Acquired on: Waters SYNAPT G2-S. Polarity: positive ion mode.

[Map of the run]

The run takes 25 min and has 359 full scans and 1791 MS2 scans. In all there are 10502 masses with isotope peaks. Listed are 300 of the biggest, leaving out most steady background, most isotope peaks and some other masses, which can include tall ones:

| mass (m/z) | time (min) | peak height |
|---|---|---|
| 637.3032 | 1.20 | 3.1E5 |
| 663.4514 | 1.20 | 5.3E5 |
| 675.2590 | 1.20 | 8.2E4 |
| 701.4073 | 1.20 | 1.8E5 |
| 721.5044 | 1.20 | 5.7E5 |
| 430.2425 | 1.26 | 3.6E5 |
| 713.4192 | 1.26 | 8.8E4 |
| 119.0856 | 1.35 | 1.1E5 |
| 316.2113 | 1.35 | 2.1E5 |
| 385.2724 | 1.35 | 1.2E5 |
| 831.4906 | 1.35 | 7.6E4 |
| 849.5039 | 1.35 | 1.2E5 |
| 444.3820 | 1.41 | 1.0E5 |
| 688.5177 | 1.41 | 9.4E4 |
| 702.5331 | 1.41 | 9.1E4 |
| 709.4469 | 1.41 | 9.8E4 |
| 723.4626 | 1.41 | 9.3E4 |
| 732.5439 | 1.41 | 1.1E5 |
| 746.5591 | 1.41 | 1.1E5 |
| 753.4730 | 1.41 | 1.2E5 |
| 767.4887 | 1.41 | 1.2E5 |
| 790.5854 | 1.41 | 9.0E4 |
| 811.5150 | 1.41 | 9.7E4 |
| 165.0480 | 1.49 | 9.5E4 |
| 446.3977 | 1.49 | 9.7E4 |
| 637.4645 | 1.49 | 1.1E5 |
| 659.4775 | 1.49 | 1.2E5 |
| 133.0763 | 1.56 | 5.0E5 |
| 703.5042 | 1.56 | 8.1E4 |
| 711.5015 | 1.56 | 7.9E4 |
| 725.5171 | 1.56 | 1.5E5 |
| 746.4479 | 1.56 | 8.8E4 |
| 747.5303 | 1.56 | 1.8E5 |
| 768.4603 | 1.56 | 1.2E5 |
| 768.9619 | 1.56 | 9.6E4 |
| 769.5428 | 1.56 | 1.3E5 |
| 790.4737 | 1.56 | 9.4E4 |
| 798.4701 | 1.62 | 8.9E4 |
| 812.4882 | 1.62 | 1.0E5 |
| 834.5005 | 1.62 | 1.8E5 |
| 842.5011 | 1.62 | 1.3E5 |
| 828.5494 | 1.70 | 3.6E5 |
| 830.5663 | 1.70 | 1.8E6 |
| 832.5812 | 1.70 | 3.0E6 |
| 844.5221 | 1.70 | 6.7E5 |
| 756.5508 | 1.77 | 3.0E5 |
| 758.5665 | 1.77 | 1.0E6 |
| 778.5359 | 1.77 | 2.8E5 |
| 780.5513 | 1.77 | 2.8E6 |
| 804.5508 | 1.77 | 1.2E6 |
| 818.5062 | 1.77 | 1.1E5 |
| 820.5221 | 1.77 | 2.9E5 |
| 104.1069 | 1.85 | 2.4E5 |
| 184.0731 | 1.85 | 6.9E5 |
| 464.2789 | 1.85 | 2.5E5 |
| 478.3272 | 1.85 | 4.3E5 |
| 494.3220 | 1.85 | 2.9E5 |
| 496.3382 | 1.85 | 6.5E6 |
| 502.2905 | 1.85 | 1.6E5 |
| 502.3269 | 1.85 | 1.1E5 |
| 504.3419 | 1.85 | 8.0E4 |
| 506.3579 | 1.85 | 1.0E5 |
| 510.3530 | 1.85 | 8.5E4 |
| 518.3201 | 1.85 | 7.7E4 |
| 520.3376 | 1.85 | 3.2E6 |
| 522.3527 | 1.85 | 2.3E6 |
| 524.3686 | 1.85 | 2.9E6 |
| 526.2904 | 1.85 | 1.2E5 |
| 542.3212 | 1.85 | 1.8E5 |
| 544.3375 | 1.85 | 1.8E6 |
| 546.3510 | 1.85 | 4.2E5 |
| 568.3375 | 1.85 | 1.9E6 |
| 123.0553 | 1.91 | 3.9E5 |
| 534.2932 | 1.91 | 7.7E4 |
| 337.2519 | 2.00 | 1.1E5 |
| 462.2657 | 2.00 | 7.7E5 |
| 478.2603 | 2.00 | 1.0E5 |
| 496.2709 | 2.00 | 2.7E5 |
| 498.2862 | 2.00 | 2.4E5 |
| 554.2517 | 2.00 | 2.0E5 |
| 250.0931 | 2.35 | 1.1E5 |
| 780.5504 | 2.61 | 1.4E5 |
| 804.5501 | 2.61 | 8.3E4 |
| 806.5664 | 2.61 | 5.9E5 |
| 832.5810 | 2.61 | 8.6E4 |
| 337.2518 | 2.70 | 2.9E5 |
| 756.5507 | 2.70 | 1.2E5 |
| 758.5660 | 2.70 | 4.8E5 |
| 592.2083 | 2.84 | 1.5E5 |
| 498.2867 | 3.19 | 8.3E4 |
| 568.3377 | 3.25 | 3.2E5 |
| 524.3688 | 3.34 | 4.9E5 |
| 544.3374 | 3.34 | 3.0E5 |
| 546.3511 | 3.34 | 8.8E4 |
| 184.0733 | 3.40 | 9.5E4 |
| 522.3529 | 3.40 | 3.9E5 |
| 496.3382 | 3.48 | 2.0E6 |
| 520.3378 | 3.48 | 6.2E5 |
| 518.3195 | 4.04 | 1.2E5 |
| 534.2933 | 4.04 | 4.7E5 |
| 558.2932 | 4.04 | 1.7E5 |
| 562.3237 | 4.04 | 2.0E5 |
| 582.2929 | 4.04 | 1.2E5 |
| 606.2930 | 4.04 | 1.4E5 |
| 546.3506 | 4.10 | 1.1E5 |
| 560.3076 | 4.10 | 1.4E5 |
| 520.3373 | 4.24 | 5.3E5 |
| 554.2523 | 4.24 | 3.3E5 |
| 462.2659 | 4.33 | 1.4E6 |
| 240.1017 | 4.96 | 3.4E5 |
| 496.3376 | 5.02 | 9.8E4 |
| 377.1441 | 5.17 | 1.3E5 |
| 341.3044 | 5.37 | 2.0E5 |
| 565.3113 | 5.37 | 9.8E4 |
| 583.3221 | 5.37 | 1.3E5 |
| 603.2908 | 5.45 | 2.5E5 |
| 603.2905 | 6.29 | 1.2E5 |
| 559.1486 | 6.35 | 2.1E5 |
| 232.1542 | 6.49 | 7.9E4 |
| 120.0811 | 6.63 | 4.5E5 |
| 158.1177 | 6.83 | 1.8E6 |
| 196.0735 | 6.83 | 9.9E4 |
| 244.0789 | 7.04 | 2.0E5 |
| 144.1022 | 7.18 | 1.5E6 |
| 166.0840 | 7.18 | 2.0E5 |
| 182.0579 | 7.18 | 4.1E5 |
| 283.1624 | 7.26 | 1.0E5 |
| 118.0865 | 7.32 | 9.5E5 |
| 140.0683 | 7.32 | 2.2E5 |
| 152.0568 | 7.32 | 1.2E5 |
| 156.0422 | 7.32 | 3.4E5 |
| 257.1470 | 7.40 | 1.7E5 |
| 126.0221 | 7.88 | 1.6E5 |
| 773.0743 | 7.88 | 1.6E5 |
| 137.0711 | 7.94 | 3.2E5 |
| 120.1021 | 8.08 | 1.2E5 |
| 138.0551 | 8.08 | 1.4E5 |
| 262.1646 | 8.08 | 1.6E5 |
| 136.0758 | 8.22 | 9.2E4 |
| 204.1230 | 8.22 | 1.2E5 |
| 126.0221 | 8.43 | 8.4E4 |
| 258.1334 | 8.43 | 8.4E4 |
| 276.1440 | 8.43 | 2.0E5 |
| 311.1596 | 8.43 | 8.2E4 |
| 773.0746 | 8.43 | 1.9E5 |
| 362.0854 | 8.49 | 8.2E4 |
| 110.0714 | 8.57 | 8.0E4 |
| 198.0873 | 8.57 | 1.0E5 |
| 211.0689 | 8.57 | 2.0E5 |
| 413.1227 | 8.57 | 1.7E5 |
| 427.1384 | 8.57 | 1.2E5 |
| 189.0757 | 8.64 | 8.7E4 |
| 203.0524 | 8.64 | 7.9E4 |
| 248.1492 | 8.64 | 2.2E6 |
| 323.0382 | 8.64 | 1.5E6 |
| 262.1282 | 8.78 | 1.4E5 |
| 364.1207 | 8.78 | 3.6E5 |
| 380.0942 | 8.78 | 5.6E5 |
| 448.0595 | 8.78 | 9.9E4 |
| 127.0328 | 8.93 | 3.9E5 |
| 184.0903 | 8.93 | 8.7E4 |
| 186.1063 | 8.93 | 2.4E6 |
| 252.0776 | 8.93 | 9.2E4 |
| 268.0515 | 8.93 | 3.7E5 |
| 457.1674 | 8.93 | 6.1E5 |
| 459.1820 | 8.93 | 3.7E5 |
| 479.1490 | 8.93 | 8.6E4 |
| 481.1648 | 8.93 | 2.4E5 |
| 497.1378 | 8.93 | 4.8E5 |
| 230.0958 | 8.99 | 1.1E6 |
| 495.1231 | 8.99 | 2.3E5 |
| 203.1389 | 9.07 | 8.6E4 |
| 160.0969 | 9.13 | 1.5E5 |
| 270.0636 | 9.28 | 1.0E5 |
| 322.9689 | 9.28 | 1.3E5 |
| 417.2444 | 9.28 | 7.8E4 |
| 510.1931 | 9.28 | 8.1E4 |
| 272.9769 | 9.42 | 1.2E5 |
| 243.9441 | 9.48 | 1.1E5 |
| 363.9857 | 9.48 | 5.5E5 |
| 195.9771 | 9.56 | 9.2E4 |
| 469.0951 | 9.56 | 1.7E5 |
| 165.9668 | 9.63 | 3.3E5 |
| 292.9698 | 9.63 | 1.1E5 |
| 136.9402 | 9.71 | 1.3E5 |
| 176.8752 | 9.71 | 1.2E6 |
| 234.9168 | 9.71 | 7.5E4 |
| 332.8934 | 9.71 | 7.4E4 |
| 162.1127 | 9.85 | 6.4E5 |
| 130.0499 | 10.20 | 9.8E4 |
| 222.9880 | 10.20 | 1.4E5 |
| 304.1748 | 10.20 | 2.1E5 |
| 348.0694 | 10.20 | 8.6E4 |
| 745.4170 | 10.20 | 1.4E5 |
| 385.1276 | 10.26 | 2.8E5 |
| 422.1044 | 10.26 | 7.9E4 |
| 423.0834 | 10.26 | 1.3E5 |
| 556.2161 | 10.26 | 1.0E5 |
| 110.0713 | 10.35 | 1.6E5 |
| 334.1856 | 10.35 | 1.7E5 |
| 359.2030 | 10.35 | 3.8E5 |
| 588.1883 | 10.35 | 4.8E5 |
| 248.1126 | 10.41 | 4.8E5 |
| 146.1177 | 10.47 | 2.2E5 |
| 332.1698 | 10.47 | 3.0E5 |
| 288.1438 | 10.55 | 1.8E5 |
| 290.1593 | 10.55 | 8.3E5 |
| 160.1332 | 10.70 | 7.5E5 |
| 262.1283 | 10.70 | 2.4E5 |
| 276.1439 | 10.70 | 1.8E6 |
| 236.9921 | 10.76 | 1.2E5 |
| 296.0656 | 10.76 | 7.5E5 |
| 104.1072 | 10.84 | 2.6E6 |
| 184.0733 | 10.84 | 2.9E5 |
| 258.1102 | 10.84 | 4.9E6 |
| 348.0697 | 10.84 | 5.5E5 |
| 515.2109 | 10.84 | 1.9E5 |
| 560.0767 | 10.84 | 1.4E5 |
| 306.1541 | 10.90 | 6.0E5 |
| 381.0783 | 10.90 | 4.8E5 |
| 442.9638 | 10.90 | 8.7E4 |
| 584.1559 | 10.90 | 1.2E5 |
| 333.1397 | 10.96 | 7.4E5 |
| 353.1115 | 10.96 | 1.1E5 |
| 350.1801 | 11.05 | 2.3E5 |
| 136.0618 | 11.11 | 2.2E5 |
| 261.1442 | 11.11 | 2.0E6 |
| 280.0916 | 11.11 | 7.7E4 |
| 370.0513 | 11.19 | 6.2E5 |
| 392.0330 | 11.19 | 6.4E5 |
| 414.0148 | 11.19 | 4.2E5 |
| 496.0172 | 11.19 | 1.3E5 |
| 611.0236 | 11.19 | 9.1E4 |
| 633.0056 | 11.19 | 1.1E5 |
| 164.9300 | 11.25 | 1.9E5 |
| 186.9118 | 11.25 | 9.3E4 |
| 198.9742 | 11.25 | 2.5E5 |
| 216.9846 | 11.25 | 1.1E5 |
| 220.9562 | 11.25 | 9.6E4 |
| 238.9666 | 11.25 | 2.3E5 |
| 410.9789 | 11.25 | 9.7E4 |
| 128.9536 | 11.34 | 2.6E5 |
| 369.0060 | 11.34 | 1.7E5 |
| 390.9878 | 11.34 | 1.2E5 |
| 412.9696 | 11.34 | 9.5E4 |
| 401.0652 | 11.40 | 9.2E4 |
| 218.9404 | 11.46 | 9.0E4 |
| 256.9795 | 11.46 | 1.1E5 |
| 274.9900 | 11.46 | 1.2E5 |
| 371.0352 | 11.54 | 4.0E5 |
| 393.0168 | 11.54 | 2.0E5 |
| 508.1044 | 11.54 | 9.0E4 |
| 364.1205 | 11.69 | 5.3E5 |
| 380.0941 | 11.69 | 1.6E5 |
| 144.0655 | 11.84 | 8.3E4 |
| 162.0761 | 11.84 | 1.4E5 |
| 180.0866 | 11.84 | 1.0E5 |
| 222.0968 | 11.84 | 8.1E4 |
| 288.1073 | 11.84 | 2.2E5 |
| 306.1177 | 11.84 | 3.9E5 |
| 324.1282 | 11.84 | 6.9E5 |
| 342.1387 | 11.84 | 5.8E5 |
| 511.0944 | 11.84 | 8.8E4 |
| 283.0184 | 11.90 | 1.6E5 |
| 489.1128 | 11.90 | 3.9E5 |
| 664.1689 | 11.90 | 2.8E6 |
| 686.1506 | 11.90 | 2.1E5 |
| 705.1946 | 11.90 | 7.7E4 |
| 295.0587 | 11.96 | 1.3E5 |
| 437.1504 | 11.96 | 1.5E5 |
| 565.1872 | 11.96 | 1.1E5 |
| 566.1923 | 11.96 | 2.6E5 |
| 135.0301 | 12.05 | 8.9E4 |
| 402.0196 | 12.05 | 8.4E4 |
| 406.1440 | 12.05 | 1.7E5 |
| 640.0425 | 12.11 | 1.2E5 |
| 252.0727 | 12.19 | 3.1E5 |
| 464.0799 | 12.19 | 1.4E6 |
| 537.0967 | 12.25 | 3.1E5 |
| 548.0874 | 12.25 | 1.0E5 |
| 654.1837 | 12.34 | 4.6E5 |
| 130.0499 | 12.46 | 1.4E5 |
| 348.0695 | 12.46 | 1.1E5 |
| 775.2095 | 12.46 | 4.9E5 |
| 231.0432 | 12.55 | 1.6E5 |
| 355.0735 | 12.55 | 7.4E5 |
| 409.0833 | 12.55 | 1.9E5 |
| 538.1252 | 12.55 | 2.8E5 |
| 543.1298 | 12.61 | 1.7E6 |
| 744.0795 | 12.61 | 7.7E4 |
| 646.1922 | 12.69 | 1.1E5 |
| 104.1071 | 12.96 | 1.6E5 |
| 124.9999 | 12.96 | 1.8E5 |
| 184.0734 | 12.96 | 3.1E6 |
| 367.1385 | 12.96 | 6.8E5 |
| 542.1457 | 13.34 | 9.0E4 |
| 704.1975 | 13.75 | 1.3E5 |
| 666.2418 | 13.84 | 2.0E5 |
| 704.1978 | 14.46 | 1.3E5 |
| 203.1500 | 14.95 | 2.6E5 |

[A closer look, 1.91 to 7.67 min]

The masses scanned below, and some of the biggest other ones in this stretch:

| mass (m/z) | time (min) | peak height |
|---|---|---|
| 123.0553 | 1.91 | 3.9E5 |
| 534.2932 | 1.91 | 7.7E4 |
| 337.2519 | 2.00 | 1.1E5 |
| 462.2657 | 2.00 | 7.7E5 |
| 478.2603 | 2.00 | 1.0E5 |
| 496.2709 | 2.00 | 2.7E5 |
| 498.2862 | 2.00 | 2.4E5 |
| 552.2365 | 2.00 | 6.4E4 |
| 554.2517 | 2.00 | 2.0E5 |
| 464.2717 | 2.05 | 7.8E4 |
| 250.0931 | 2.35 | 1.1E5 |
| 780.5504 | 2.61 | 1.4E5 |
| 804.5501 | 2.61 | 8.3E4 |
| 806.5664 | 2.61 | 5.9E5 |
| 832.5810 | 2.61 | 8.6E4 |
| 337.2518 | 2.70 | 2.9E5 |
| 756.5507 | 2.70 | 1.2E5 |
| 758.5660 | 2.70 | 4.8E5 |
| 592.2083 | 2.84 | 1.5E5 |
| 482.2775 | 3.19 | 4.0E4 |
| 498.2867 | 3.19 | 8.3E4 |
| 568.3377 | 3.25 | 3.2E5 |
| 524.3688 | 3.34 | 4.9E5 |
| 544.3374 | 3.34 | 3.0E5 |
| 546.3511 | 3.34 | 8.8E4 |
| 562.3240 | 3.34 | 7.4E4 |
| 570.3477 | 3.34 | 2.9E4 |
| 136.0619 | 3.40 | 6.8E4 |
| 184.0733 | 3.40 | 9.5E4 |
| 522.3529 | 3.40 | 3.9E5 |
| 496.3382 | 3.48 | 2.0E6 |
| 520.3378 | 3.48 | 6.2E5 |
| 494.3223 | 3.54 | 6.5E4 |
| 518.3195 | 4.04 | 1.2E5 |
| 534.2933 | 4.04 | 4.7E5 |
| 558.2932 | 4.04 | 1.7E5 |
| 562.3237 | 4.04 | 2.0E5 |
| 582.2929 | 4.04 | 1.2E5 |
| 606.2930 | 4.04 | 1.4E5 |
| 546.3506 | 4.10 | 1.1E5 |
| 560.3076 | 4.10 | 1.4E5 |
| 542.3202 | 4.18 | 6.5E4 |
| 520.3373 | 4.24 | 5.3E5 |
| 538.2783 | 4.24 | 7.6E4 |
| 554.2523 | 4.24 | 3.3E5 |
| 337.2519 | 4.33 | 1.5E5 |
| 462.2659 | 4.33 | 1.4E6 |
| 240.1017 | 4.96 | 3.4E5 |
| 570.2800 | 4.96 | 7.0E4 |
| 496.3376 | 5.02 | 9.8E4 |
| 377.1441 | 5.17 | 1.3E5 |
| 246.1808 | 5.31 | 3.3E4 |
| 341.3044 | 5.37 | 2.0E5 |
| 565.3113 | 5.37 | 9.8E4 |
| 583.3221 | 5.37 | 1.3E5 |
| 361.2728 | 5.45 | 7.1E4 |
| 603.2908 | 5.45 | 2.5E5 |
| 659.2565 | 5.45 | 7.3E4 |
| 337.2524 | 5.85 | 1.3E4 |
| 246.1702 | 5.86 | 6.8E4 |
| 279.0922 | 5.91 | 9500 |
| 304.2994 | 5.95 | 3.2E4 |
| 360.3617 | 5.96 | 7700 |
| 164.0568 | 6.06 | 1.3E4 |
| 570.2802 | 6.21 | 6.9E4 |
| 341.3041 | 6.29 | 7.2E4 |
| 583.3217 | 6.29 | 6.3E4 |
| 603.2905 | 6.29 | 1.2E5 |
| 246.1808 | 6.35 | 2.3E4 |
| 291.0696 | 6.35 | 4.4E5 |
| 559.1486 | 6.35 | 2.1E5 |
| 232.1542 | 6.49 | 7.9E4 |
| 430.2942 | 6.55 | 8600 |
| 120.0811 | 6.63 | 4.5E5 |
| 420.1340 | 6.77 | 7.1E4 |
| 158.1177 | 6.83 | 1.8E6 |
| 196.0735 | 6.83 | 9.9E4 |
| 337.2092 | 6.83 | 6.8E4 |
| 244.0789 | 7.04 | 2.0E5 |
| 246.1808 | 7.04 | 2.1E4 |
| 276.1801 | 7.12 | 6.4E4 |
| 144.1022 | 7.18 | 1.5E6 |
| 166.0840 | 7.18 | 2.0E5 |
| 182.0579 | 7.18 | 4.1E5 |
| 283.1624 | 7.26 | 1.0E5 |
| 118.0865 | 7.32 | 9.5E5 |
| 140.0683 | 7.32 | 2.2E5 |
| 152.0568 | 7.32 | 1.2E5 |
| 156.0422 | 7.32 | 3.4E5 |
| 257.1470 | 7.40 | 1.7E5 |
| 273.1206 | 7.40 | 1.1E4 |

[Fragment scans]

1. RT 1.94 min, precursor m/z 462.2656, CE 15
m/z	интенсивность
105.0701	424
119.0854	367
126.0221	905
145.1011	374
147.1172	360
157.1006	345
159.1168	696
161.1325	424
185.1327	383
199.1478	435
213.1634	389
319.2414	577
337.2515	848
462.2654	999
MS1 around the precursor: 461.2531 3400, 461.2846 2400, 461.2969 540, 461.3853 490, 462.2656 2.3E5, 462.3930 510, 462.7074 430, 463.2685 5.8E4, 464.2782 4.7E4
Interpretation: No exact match. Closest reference: Taurodeoxycholic acid, CC(CCC(=O)NCCS(=O)(=O)O)C1CCC2C3CCC4CC(O)CCC4(C)C3CC(O)C12C ([M+H-2H2O]+ 464.2829), shifted by -2.0157 (-H2). Ion formula C26H40NO4S+. The link is tentative.
Annotated peaks: 462.2654 C26H40NO4S+ (precursor) | 337.2515 C24H33O+ | 319.2414 C24H31+ | 213.1634 C16H21+ | 199.1478 C15H19+ | 185.1327 C14H17+ | 161.1325 C12H17+ | 159.1168 C12H15+ | 157.1006 C12H13+ | 147.1172 C11H15+ | 145.1011 C11H13+ | 126.0221 C2H8NO3S+ | 119.0854 C9H11+ | 105.0701 C8H9+

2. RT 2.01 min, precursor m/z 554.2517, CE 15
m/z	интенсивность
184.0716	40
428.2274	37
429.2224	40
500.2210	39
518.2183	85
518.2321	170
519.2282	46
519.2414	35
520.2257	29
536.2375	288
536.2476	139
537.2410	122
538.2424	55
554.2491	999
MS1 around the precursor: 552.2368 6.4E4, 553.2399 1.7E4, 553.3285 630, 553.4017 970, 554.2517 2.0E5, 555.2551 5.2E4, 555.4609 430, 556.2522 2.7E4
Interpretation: Losses from the precursor: 2 H2O to 518.2321, 3 H2O to 500.2210.

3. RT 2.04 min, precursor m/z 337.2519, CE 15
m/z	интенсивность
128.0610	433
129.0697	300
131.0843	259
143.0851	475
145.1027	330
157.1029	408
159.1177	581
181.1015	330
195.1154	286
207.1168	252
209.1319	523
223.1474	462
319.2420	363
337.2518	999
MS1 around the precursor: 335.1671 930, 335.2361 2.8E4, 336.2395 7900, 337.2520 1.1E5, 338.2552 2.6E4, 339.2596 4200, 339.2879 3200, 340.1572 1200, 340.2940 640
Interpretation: Elutes with scan 1, whose fragments include this mass, so it may be a piece broken off in the ion source. From this scan alone: Best ion formula, uncertain: C24H33O+. A better scan would help confirm this. (p = 0.81).
Annotated peaks: 337.2518 C24H33O+ (precursor) | 319.2420 C24H31+ (H2O lost) | 223.1474 C17H19+ | 209.1319 C16H17+ | 207.1168 C16H15+ | 181.1015 C14H13+ | 159.1177 C12H15+ | 143.0851 C11H11+ | 129.0697 C10H9+

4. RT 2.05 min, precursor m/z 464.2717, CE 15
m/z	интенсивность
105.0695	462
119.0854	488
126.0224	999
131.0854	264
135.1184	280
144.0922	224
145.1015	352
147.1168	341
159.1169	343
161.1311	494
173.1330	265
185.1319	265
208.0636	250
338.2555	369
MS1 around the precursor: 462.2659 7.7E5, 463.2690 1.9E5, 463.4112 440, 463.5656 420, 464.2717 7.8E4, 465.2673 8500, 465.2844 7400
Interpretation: Fragments with one fitting formula: 173.1330 C13H17+, 159.1169 C12H15+, 147.1168 C11H15+, 145.1015 C11H13+, 131.0854 C10H11+, 119.0854 C9H11+, 105.0695 C8H9+.

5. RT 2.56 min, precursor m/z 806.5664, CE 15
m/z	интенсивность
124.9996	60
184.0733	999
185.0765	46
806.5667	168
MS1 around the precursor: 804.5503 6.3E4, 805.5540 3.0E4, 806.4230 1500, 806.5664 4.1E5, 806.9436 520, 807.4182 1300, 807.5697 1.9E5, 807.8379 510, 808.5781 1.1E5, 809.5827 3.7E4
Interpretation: Likely formula C46H80NO8P ([M+H]+, ion C46H81NO8P+). (p = 0.94). Likely class: Glycerophospholipids.
Annotated peaks: 806.5667 C46H81NO8P+ (precursor) | 184.0733 C5H15NO4P+ | 124.9996 C2H6O4P+

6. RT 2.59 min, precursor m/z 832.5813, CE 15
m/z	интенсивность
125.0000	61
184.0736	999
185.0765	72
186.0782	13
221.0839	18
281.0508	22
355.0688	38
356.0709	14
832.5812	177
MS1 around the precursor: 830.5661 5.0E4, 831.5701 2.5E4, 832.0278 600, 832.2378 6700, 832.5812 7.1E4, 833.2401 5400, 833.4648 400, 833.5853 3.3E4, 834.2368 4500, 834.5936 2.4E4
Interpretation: phosphatidylcholine; PC 40:7; C48H82NO8P; [M+H]+.
Annotated peaks: 832.5812 C48H83NO8P+ (precursor) | 184.0736 C5H15NO4P+ | 125.0000 C2H6O4P+

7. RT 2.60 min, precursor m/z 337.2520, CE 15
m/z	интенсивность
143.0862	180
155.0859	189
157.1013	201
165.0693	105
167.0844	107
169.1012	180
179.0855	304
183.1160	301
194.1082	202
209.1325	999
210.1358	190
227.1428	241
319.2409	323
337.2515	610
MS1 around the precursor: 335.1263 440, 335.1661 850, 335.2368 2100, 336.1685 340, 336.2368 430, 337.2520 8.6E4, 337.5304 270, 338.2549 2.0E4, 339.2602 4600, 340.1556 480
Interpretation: Probably not a sample metabolite as such: calcium adduct ion, CaC18H37N2O+. (p = 0.60)

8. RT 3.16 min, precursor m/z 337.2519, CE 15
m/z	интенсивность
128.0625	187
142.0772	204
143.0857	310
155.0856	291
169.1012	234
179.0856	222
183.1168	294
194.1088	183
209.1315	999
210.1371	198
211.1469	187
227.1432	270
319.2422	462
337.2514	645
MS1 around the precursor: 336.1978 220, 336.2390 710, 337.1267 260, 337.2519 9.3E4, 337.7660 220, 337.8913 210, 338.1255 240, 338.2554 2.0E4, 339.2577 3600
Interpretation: Best ion formula, uncertain: C24H33O+. A better scan would help confirm this. (p = 0.76).
Annotated peaks: 337.2514 C24H33O+ (precursor) | 319.2422 C24H31+ (H2O lost) | 227.1432 C16H19O+ | 209.1315 C16H17+ | 194.1088 C15H14+• | 183.1168 C14H15+ | 179.0856 C14H11+ | 169.1012 C13H13+ | 155.0856 C12H11+ | 143.0857 C11H11+ | 142.0772 C11H10+• | 128.0625 C10H8+•

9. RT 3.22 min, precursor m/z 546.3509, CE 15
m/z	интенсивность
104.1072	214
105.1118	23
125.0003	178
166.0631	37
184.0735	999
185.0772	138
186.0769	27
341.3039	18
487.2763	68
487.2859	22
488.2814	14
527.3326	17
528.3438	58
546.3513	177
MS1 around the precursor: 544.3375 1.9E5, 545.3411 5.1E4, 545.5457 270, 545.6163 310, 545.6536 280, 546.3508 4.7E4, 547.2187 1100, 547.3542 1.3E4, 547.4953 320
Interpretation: Likely formula C28H52NO7P ([M+H]+, ion C28H53NO7P+). (p = 0.97). Likely class: Glycerophospholipids.
Annotated peaks: 546.3513 C28H53NO7P+ (precursor) | 528.3438 C28H51NO6P+ (H2O lost) | 184.0735 C5H15NO4P+ | 125.0003 C2H6O4P+ | 104.1072 C5H14NO+

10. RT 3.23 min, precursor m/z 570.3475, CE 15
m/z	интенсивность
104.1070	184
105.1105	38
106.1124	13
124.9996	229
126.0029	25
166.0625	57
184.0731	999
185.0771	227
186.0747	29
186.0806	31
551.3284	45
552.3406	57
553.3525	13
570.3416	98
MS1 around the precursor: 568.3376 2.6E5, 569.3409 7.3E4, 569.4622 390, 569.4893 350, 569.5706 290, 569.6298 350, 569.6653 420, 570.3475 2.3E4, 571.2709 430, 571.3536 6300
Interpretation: A weak lead: LPC 22:6, C30H50NO7P, [M+H]+. The selected precursor is its M+2 isotope peak. (p = 0.64)

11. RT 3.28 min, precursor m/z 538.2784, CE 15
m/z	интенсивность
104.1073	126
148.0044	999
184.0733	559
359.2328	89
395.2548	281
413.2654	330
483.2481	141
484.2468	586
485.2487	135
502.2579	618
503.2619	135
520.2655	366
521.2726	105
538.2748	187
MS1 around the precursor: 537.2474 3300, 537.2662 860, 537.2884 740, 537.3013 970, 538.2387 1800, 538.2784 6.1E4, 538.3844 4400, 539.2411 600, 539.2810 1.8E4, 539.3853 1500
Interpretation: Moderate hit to Taurocholic acid, CC(CCC(O)=NCCS(=O)(=O)O)C1CCC2C3C(O)CC4CC(O)CCC4(C)C3CC(O)C12C; C26H45NO7S as [M+Na]+. The formula is firmer than the structure. Compound class: Lipids and lipid-like molecules / Steroids and steroid derivatives.
Annotated peaks: 413.2654 C24H38NaO4+ | 148.0044 C2H7NNaO3S+

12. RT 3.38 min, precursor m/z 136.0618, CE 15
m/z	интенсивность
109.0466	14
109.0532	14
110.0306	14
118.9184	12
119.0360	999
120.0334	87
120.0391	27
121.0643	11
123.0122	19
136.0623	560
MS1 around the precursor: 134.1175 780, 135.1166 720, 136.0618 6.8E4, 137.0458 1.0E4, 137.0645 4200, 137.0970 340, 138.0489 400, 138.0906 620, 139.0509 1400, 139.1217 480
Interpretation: Ion formula C5H6N5+; adduct and structure open. (p = 0.96). Likely class: Imidazopyrimidines. A better scan would help confirm this.
Annotated peaks: 136.0623 C5H6N5+ (precursor) | 119.0360 C5H3N4+ (NH3 lost)

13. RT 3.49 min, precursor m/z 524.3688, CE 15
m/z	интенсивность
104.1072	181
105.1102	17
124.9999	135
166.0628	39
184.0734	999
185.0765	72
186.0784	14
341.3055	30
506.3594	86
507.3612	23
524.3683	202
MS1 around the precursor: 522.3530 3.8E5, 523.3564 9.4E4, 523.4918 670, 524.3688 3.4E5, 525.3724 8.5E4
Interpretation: LPC 18:0, C26H54NO7P, [M+H]+; lysophosphatidylcholine by its class-specific fragments. Branching and the place of the chain on the backbone are not determined.
Annotated peaks: 524.3683 C26H55NO7P+ (precursor) | 506.3594 C26H53NO6P+ (H2O lost) | 184.0734 C5H15NO4P+ | 124.9999 C2H6O4P+ | 104.1072 C5H14NO+

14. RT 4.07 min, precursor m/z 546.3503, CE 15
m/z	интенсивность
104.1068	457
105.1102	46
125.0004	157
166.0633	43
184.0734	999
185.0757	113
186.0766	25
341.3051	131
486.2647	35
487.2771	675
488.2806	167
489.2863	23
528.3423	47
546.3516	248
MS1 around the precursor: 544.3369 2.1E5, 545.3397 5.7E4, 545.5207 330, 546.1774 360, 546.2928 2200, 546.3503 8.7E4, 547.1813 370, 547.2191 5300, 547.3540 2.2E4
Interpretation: Ion formula C26H54NNaO7P+; adduct and structure open. (p = 0.98). Likely class: Glycerophospholipids.
Annotated peaks: 546.3516 C26H54NNaO7P+ (precursor) | 528.3423 C26H52NNaO6P+ (H2O lost) | 487.2771 C23H45NaO7P+ (C3H9N lost) | 341.3051 C21H41O3+ | 104.1068 C5H14NO+

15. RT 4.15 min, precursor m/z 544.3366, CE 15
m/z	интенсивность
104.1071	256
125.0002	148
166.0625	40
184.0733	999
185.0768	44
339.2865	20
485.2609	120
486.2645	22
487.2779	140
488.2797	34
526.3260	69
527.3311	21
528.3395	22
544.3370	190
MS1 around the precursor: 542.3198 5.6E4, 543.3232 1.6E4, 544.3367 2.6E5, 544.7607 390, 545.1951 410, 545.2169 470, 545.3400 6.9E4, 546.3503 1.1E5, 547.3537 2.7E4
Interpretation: Lipid: LPC 20:4 (C28H50NO7P, [M+H]+). The chain is known only by its carbons and double bonds.
Annotated peaks: 544.3370 C28H51NO7P+ (precursor) | 184.0733 C5H15NO4P+ | 166.0625 C5H13NO3P+ | 125.0002 C2H6O4P+ | 104.1071 C5H14NO+

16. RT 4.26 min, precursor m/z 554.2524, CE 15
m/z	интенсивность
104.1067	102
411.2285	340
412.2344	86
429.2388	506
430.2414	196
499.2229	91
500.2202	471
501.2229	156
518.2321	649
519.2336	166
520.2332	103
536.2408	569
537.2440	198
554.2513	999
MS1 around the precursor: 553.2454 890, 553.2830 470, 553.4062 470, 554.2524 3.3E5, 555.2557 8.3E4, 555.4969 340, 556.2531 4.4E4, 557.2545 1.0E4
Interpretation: This mass peaks at the same time as that of scan 11, and together they fit one molecule, C26H45NO7S, as [M+Na]+ there and [M+K]+ here. Going by this scan only: Formula only (level 4): C27H32FN7O5, [M+H]+.
Annotated peaks: 554.2513 C27H33FN7O5+ (precursor) | 536.2408 C27H31FN7O4+ (H2O lost) | 520.2332 C26H30N7O5+ (CH3F lost) | 518.2321 C27H29FN7O3+ (2 H2O lost) | 500.2202 C27H27FN7O2+ (3 H2O lost) | 499.2229 C25H30FN5O5+• | 104.1067 C5H14NO+

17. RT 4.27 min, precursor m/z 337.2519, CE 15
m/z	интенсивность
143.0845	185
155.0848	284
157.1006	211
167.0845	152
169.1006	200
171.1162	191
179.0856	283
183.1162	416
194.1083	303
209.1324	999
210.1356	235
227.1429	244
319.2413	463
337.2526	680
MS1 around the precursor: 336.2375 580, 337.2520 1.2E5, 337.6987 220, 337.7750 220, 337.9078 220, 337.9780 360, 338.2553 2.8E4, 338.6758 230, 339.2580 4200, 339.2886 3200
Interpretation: Best ion formula, uncertain: C24H33O+. A better scan would help confirm this. (p = 0.83).
Annotated peaks: 337.2526 C24H33O+ (precursor) | 319.2413 C24H31+ (H2O lost) | 227.1429 C16H19O+ | 209.1324 C16H17+ | 194.1083 C15H14+• | 183.1162 C14H15+ | 179.0856 C14H11+ | 171.1162 C13H15+ | 169.1006 C13H13+ | 157.1006 C12H13+ | 155.0848 C12H11+

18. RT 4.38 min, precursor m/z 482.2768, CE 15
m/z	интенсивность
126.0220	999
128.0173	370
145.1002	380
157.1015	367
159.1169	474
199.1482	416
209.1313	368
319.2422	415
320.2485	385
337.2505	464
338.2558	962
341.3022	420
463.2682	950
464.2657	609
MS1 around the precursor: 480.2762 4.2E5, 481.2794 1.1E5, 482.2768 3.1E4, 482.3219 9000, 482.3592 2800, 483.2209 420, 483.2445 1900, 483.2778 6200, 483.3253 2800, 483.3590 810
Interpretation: Fragments with one fitting formula: 159.1169 C12H15+, 157.1015 C12H13+.

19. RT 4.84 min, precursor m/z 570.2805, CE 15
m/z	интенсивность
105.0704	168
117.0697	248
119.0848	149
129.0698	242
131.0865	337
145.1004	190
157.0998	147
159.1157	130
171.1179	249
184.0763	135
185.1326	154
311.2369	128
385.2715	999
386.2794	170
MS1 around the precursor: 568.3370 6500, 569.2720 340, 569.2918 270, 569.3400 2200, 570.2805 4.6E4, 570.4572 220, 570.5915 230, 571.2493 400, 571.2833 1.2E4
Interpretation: C28H44NO9P, [M+H]+: LPS 22:6 or an isomer (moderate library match). Compound class: lysophosphatidylserine.
Annotated peaks: 311.2369 C22H31O+ | 185.1326 C14H17+ | 171.1179 C13H15+ | 145.1004 C11H13+ | 131.0865 C10H11+ | 129.0698 C10H9+ | 119.0848 C9H11+ | 117.0697 C9H9+ | 105.0704 C8H9+

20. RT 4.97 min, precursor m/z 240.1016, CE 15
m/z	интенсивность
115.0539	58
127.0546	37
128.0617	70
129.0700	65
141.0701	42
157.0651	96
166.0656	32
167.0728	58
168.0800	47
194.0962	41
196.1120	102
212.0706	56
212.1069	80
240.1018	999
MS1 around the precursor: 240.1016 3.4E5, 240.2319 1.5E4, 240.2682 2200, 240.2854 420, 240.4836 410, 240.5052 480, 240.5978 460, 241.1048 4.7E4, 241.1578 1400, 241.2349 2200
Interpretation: Best ion formula, uncertain: C15H14NO2+. (p = 0.54).
Annotated peaks: 240.1018 C15H14NO2+ (precursor) | 212.1069 C14H14NO+ (CO lost) | 212.0706 C13H10NO2+ (C2H4 lost) | 196.1120 C14H14N+ (CO2 lost) | 194.0962 C14H12N+ (CH2O2 lost) | 168.0800 C12H10N+ (C3H4O2 lost) | 167.0728 C12H9N+• | 166.0656 C12H8N+ (C3H6O2 lost) | 157.0651 C11H9O+ (C4H5NO lost) | 141.0701 C11H9+ (C4H5NO2 lost) | 129.0700 C10H9+ | 128.0617 C10H8+• | 127.0546 C10H7+ | 115.0539 C9H7+

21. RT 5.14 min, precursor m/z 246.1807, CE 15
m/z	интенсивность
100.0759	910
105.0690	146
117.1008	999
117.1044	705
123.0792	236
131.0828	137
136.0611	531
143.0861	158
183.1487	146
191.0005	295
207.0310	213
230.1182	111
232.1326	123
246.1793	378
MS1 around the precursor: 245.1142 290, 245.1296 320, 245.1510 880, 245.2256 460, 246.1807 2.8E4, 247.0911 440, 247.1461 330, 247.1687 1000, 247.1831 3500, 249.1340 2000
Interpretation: Fragments with one fitting formula: 100.0759 C5H10NO+.

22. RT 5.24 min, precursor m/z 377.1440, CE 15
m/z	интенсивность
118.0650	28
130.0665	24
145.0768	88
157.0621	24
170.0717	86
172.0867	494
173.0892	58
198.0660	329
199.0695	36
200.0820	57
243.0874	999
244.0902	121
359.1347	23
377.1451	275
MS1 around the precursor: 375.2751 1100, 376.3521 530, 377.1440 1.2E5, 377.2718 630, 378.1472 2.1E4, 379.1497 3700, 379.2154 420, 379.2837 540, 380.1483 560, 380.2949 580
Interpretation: Tentative: Riboflavin (C17H20N4O6, [M+H]+), Cc1cc2nc3c(=O)[nH]c(=O)nc-3n(CC(O)C(O)C(O)CO)c2cc1C, or a close isomer. Compound class: Organoheterocyclic compounds / Pteridines and derivatives.
Annotated peaks: 377.1451 C17H21N4O6+ (precursor) | 359.1347 C17H19N4O5+ (H2O lost) | 200.0820 C11H10N3O+ | 198.0660 C11H8N3O+ | 172.0867 C10H10N3+

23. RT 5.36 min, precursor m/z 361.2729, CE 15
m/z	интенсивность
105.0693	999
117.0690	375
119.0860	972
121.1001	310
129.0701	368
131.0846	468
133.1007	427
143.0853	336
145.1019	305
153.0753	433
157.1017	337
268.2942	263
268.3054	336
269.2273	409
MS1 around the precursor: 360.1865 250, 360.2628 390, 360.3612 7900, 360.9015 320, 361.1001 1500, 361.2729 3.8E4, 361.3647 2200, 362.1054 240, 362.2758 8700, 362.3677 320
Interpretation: Ion formula C23H37O3+; adduct and structure open. (p = 1.00).
Annotated peaks: 269.2273 C20H29+ (C3H8O3 lost) | 157.1017 C12H13+ | 145.1019 C11H13+ | 143.0853 C11H11+ | 133.1007 C10H13+ | 131.0846 C10H11+ | 129.0701 C10H9+ | 119.0860 C9H11+ | 117.0690 C9H9+ | 105.0693 C8H9+

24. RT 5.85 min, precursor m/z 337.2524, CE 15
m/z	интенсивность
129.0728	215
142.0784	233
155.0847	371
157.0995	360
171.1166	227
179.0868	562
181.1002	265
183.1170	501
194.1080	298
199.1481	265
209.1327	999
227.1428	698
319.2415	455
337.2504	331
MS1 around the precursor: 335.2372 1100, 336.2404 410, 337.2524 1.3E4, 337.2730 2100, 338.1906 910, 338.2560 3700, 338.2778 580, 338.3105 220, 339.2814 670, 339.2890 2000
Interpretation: Probably not a sample metabolite as such: calcium adduct ion, CaC18H37N2O+. (p = 0.60)

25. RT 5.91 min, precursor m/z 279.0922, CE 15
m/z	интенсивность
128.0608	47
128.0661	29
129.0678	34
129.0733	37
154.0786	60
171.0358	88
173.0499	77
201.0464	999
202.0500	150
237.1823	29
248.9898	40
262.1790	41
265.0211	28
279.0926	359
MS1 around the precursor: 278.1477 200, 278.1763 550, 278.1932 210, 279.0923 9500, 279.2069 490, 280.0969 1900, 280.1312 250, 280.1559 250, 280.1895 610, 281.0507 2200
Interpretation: Tentatively Triphenylphosphine oxide, O=P(c1ccccc1)(c1ccccc1)c1ccccc1 (C18H15OP, [M+H]+). (p = 0.69). Likely class: Benzene and substituted derivatives. A better scan would help confirm this.
Chance of each structure for C18H15OP [M+H]+: Triphenylphosphine oxide, O=P(c1ccccc1)(c1ccccc1)c1ccccc1 (0.69) | something else (0.31)
Annotated peaks: 279.0926 C18H16OP+ (precursor) | 201.0464 C12H10OP+ (C6H6 lost)

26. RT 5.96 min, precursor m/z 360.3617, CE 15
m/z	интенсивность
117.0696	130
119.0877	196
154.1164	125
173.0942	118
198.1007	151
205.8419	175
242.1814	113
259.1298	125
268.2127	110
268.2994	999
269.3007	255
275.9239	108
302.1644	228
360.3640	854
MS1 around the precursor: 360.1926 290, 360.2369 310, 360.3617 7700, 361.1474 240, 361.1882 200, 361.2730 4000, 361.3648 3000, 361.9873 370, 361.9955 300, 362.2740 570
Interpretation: [M]+ of C25H46N; a weak lead is Cetalkonium, CCCCCCCCCCCCCCCC[N+](C)(C)Cc1ccccc1 or something close to it.

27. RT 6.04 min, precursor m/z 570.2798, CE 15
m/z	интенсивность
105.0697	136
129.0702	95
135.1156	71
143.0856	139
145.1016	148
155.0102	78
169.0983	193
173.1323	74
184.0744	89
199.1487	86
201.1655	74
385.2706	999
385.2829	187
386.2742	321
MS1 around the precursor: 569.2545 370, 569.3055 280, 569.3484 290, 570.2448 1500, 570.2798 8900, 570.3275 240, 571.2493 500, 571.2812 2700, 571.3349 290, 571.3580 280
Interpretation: Best ion formula, uncertain: C28H45NO9P+.

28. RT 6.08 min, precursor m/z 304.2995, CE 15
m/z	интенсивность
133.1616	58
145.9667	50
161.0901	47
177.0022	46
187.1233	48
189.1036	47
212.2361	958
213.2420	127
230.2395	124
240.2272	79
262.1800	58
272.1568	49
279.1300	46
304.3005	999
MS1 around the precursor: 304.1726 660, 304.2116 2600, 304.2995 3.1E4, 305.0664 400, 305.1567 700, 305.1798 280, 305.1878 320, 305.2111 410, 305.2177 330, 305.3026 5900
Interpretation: Best ion formula, uncertain: C21H38N+.

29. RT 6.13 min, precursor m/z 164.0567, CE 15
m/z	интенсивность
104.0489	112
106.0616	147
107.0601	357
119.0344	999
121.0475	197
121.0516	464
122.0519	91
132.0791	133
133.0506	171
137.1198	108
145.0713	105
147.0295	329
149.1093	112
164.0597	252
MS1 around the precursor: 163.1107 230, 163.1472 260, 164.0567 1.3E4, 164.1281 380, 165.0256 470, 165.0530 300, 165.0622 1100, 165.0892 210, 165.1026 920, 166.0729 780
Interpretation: [M+H]+ of C6H5N5O; a weak lead is Pterin, Nc1nc(O)c2nccnc2n1 or something close to it. (p = 0.60).
Chance of each structure for C6H5N5O [M+H]+: Pterin, Nc1nc(O)c2nccnc2n1 (0.47) | something else (0.53)
Annotated peaks: 121.0516 C5H5N4+ (HNCO lost) | 119.0344 C5H3N4+ (CH3NO lost)

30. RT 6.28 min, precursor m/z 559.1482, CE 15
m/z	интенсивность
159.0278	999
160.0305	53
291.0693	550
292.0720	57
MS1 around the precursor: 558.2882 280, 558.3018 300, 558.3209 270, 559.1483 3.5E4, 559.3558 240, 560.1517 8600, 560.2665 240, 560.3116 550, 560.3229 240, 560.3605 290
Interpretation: Ion formula C20H24N8NaO10+; adduct and structure open. (p = 0.99). Likely class: Purine nucleosides.
Annotated peaks: 159.0278 C5H4N4NaO+

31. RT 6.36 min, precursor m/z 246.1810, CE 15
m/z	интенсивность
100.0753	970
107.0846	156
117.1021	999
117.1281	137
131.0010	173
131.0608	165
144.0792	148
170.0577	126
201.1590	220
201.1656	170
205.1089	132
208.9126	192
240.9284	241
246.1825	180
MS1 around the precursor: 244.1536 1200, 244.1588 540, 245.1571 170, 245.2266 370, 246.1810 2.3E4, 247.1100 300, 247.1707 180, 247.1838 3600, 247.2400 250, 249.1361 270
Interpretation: Fragments with one fitting formula: 117.1281 C7H17O+, 117.1021 C5H13N2O+. Formula candidates: C11H24N3O3+ 0.09.

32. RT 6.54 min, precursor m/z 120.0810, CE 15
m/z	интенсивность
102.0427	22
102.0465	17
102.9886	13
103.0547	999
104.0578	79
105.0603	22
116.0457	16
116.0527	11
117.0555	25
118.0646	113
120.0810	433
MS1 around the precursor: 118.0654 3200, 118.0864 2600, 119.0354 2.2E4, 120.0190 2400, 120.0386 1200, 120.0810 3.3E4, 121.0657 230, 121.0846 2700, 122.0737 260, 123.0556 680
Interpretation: Ion formula C8H10N+; adduct and structure open. (p = 1.00).
Annotated peaks: 120.0810 C8H10N+ (precursor) | 103.0547 C8H7+ (NH3 lost)

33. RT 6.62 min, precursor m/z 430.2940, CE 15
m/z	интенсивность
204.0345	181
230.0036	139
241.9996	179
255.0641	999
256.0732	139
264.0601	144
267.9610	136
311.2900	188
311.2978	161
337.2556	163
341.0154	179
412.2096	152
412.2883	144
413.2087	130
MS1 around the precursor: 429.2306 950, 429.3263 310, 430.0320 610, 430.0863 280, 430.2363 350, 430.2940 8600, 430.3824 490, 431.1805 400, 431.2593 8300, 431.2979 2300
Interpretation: Best ion formula, uncertain: C26H40NO4+. Much of the strong signal is not assigned to this ion.

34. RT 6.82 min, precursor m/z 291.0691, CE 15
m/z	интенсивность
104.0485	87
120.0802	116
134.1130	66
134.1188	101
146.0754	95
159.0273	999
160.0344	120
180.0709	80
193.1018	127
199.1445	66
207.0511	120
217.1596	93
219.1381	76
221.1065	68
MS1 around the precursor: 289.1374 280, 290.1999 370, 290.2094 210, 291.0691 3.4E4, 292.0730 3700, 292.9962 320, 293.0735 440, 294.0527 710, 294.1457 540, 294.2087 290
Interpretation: [M+Na]+ of C10H12N4O5, probably Inosine, O=c1nc[nH]c2c1ncn2C1OC(CO)C(O)C1O. A better scan would help confirm this. (p = 0.87).
Chance of each structure for C10H12N4O5 [M+Na]+: Inosine, O=c1nc[nH]c2c1ncn2C1OC(CO)C(O)C1O (0.87) | something else (0.13)
Annotated peaks: 207.0511 C8H7N4O3+ (C2H5NaO2 lost) | 159.0273 C5H4N4NaO+ | 120.0802 C8H10N+

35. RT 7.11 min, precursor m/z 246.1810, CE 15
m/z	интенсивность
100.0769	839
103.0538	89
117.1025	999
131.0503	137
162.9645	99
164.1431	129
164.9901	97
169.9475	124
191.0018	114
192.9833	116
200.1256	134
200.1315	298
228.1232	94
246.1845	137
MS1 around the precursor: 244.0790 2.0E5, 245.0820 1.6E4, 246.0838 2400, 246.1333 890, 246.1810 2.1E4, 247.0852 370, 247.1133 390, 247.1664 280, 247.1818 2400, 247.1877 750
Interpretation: Fragments with one fitting formula: 164.1431 C11H18N+, 117.1025 C5H13N2O+.

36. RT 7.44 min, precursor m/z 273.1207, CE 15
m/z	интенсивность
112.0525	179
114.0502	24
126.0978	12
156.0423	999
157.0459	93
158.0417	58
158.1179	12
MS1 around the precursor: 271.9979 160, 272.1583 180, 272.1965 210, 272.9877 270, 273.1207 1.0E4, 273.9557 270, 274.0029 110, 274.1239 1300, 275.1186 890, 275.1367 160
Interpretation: Best ion formula, uncertain: C10H22KN2O4+. This ion alone may not settle the call. (p = 0.85).
Annotated peaks: 156.0423 C5H11KNO2+ | 112.0525 C4H11KN+

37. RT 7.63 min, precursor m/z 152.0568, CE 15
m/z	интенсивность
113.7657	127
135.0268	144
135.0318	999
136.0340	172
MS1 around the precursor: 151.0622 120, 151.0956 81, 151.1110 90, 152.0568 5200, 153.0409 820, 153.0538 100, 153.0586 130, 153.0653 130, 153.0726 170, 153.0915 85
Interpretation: Ion formula C5H6N5O+; adduct and structure open. A better scan would help confirm this.

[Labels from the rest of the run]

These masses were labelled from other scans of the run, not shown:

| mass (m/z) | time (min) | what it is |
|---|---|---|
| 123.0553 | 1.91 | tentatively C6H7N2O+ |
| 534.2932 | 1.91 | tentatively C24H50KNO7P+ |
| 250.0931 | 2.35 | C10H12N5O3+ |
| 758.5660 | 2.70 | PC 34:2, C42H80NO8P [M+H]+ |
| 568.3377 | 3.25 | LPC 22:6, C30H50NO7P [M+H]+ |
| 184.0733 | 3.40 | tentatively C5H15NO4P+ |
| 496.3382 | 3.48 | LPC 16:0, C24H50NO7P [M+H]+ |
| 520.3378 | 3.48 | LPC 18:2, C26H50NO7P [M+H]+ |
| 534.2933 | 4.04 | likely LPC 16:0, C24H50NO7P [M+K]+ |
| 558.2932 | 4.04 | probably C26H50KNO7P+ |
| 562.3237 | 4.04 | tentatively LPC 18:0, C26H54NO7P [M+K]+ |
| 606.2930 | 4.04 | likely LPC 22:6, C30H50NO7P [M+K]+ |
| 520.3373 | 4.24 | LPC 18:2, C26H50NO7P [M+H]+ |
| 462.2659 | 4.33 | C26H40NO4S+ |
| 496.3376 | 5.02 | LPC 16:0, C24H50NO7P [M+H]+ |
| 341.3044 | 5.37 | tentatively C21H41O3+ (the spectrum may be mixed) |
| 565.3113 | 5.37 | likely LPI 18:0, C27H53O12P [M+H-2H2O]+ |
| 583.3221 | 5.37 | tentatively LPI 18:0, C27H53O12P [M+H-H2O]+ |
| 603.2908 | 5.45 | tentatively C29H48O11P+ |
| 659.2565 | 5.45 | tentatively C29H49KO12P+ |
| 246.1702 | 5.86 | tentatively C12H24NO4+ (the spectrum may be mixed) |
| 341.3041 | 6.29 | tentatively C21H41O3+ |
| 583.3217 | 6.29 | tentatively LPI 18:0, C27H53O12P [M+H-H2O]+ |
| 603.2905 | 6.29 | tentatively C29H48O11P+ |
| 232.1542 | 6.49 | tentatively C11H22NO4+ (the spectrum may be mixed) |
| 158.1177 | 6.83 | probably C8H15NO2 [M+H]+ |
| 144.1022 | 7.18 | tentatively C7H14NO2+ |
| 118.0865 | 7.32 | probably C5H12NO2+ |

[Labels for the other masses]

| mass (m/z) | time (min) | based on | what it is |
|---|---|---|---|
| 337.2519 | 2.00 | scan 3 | tentatively C24H33O+ |
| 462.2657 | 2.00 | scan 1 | C26H40NO4S+ |
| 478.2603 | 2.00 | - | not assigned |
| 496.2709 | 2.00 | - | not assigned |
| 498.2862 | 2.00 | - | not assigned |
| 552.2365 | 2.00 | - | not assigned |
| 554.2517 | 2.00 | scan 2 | not assigned |
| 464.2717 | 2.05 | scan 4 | not assigned |
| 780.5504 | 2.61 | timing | probably [M+Na]+ of the molecule that gives 758.5660 (PC 34:2) |
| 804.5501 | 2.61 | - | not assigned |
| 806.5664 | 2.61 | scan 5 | probably C46H80NO8P [M+H]+ |
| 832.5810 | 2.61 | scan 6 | PC 40:7, C48H82NO8P [M+H]+ |
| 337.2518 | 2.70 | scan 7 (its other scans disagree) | probably a calcium adduct ion |
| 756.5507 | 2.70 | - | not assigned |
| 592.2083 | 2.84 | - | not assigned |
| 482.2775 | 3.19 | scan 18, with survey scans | probably an isotope peak of 480.2763 |
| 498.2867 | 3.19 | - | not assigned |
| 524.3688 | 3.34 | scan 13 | LPC 18:0, C26H54NO7P [M+H]+ |
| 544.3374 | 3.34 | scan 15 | LPC 20:4, C28H50NO7P [M+H]+ |
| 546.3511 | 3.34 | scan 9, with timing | probably C28H52NO7P [M+H]+, though it may just be [M+Na]+ of the molecule that gives 524.3688 (LPC 18:0) |
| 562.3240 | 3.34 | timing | probably [M+K]+ of the molecule that gives 524.3688 (LPC 18:0) |
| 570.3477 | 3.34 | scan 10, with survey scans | probably an isotope peak of 568.3377 |
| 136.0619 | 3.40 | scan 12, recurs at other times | probably C5H6N5+ (perhaps background, or a peak's tail) |
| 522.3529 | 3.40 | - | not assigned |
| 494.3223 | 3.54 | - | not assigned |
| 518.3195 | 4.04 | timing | probably [M+Na]+ of the molecule that gives 534.2933 (likely LPC 16:0) |
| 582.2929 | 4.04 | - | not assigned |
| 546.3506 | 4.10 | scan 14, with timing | probably [M+Na]+ of the molecule that gives 562.3237 (tentatively LPC 18:0) |
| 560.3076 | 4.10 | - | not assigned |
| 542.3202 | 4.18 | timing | probably [M+Na]+ of the molecule that gives 520.3373 (LPC 18:2) |
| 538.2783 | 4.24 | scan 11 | tentatively Taurocholic acid or an isomer, C26H45NO7S [M+Na]+ |
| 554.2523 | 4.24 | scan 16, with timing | probably C27H32FN7O5 [M+H]+, though it may just be [M+K]+ of the molecule that gives 538.2783 (tentatively Taurocholic acid or an isomer) |
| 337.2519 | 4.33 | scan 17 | tentatively C24H33O+ |
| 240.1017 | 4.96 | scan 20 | tentatively C15H14NO2+ |
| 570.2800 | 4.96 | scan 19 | tentatively LPS 22:6 or an isomer, C28H44NO9P [M+H]+ |
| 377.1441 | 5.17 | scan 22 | tentatively Riboflavin or an isomer, C17H20N4O6 [M+H]+ |
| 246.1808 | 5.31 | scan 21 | not assigned |
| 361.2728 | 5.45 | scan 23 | C23H37O3+ |
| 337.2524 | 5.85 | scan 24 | probably a calcium adduct ion |
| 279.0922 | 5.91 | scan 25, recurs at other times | tentatively Triphenylphosphine oxide, C18H15OP [M+H]+, usually a lab contaminant (perhaps background, or a peak's tail) |
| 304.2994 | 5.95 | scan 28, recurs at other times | tentatively C21H38N+ (perhaps background, or a peak's tail) |
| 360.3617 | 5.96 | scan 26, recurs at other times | tentatively Cetalkonium or an isomer, C25H46N [M]+, usually a lab contaminant (perhaps background, or a peak's tail) |
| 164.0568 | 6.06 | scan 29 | tentatively Pterin or an isomer, C6H5N5O [M+H]+ |
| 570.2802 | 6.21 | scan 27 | tentatively C28H45NO9P+ |
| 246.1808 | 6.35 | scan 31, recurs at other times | not assigned (perhaps background, or a peak's tail) |
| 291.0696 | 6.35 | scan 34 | likely Inosine, C10H12N4O5 [M+Na]+ |
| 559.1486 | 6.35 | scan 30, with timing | probably [2M+Na]+ of the molecule that gives 291.0696 (likely Inosine) |
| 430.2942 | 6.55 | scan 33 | tentatively C26H40NO4+ (the spectrum may be mixed) |
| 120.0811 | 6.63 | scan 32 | C8H10N+ |
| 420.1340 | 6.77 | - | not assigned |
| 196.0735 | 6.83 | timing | probably [M+K]+ of the molecule that gives 158.1177 (C8H15NO2) |
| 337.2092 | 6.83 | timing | probably [2M+Na]+ of the molecule that gives 158.1177 (C8H15NO2) |
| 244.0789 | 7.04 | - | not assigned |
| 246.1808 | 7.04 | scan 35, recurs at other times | not assigned (perhaps background, or a peak's tail) |
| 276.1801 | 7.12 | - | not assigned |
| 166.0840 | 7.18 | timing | probably [M+Na]+ of the molecule that gives 144.1022 (tentatively C7H13NO2) |
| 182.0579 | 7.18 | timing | probably [M+K]+ of the molecule that gives 144.1022 (tentatively C7H13NO2) |
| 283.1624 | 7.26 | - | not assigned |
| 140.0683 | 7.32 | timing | probably [M+Na]+ of the molecule that gives 118.0865 (C5H11NO2) |
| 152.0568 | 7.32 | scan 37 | probably C5H6N5O+ |
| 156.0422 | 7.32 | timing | probably [M+K]+ of the molecule that gives 118.0865 (C5H11NO2) |
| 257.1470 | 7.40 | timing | probably [2M+Na]+ of the molecule that gives 118.0865 (C5H11NO2) |
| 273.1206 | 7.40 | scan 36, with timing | probably [2M+K]+ of the molecule that gives 118.0865 (C5H11NO2) |

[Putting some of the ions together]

- At 2.70 min, 2 masses probably come from one molecule, PC 34:2 (C42H80NO8P): 758.5660 [M+H]+ and 780.5504 [M+Na]+.
- At 3.34 min, 2 masses probably come from one molecule, LPC 18:0 (C26H54NO7P): 524.3688 [M+H]+ and 562.3240 [M+K]+.
- At 4.04 min, 2 masses probably come from one molecule, likely LPC 16:0 (C24H50NO7P): 534.2933 [M+K]+ and 518.3195 [M+Na]+.
- At 4.04 min, 2 masses probably come from one molecule, tentatively LPC 18:0 (C26H54NO7P): 562.3237 [M+K]+ and 546.3506 [M+Na]+.
- At 4.24 min, 2 masses probably come from one molecule, LPC 18:2 (C26H50NO7P): 520.3373 [M+H]+ and 542.3202 [M+Na]+.
- At 6.35 min, 2 masses probably come from one molecule, likely Inosine (C10H12N4O5): 291.0696 [M+Na]+ and 559.1486 [2M+Na]+.
- At 6.83 min, 3 masses probably come from one molecule, C8H15NO2: 158.1177 [M+H]+, 196.0735 [M+K]+ and 337.2092 [2M+Na]+.
- At 7.18 min, 3 masses probably come from one molecule, C7H13NO2: 144.1022 [M+H]+, 166.0840 [M+Na]+ and 182.0579 [M+K]+.
- At 7.32 min, 5 masses probably come from one molecule, C5H11NO2: 118.0865 [M+H]+, 140.0683 [M+Na]+, 156.0422 [M+K]+, 257.1470 [2M+Na]+ and 273.1206 [2M+K]+.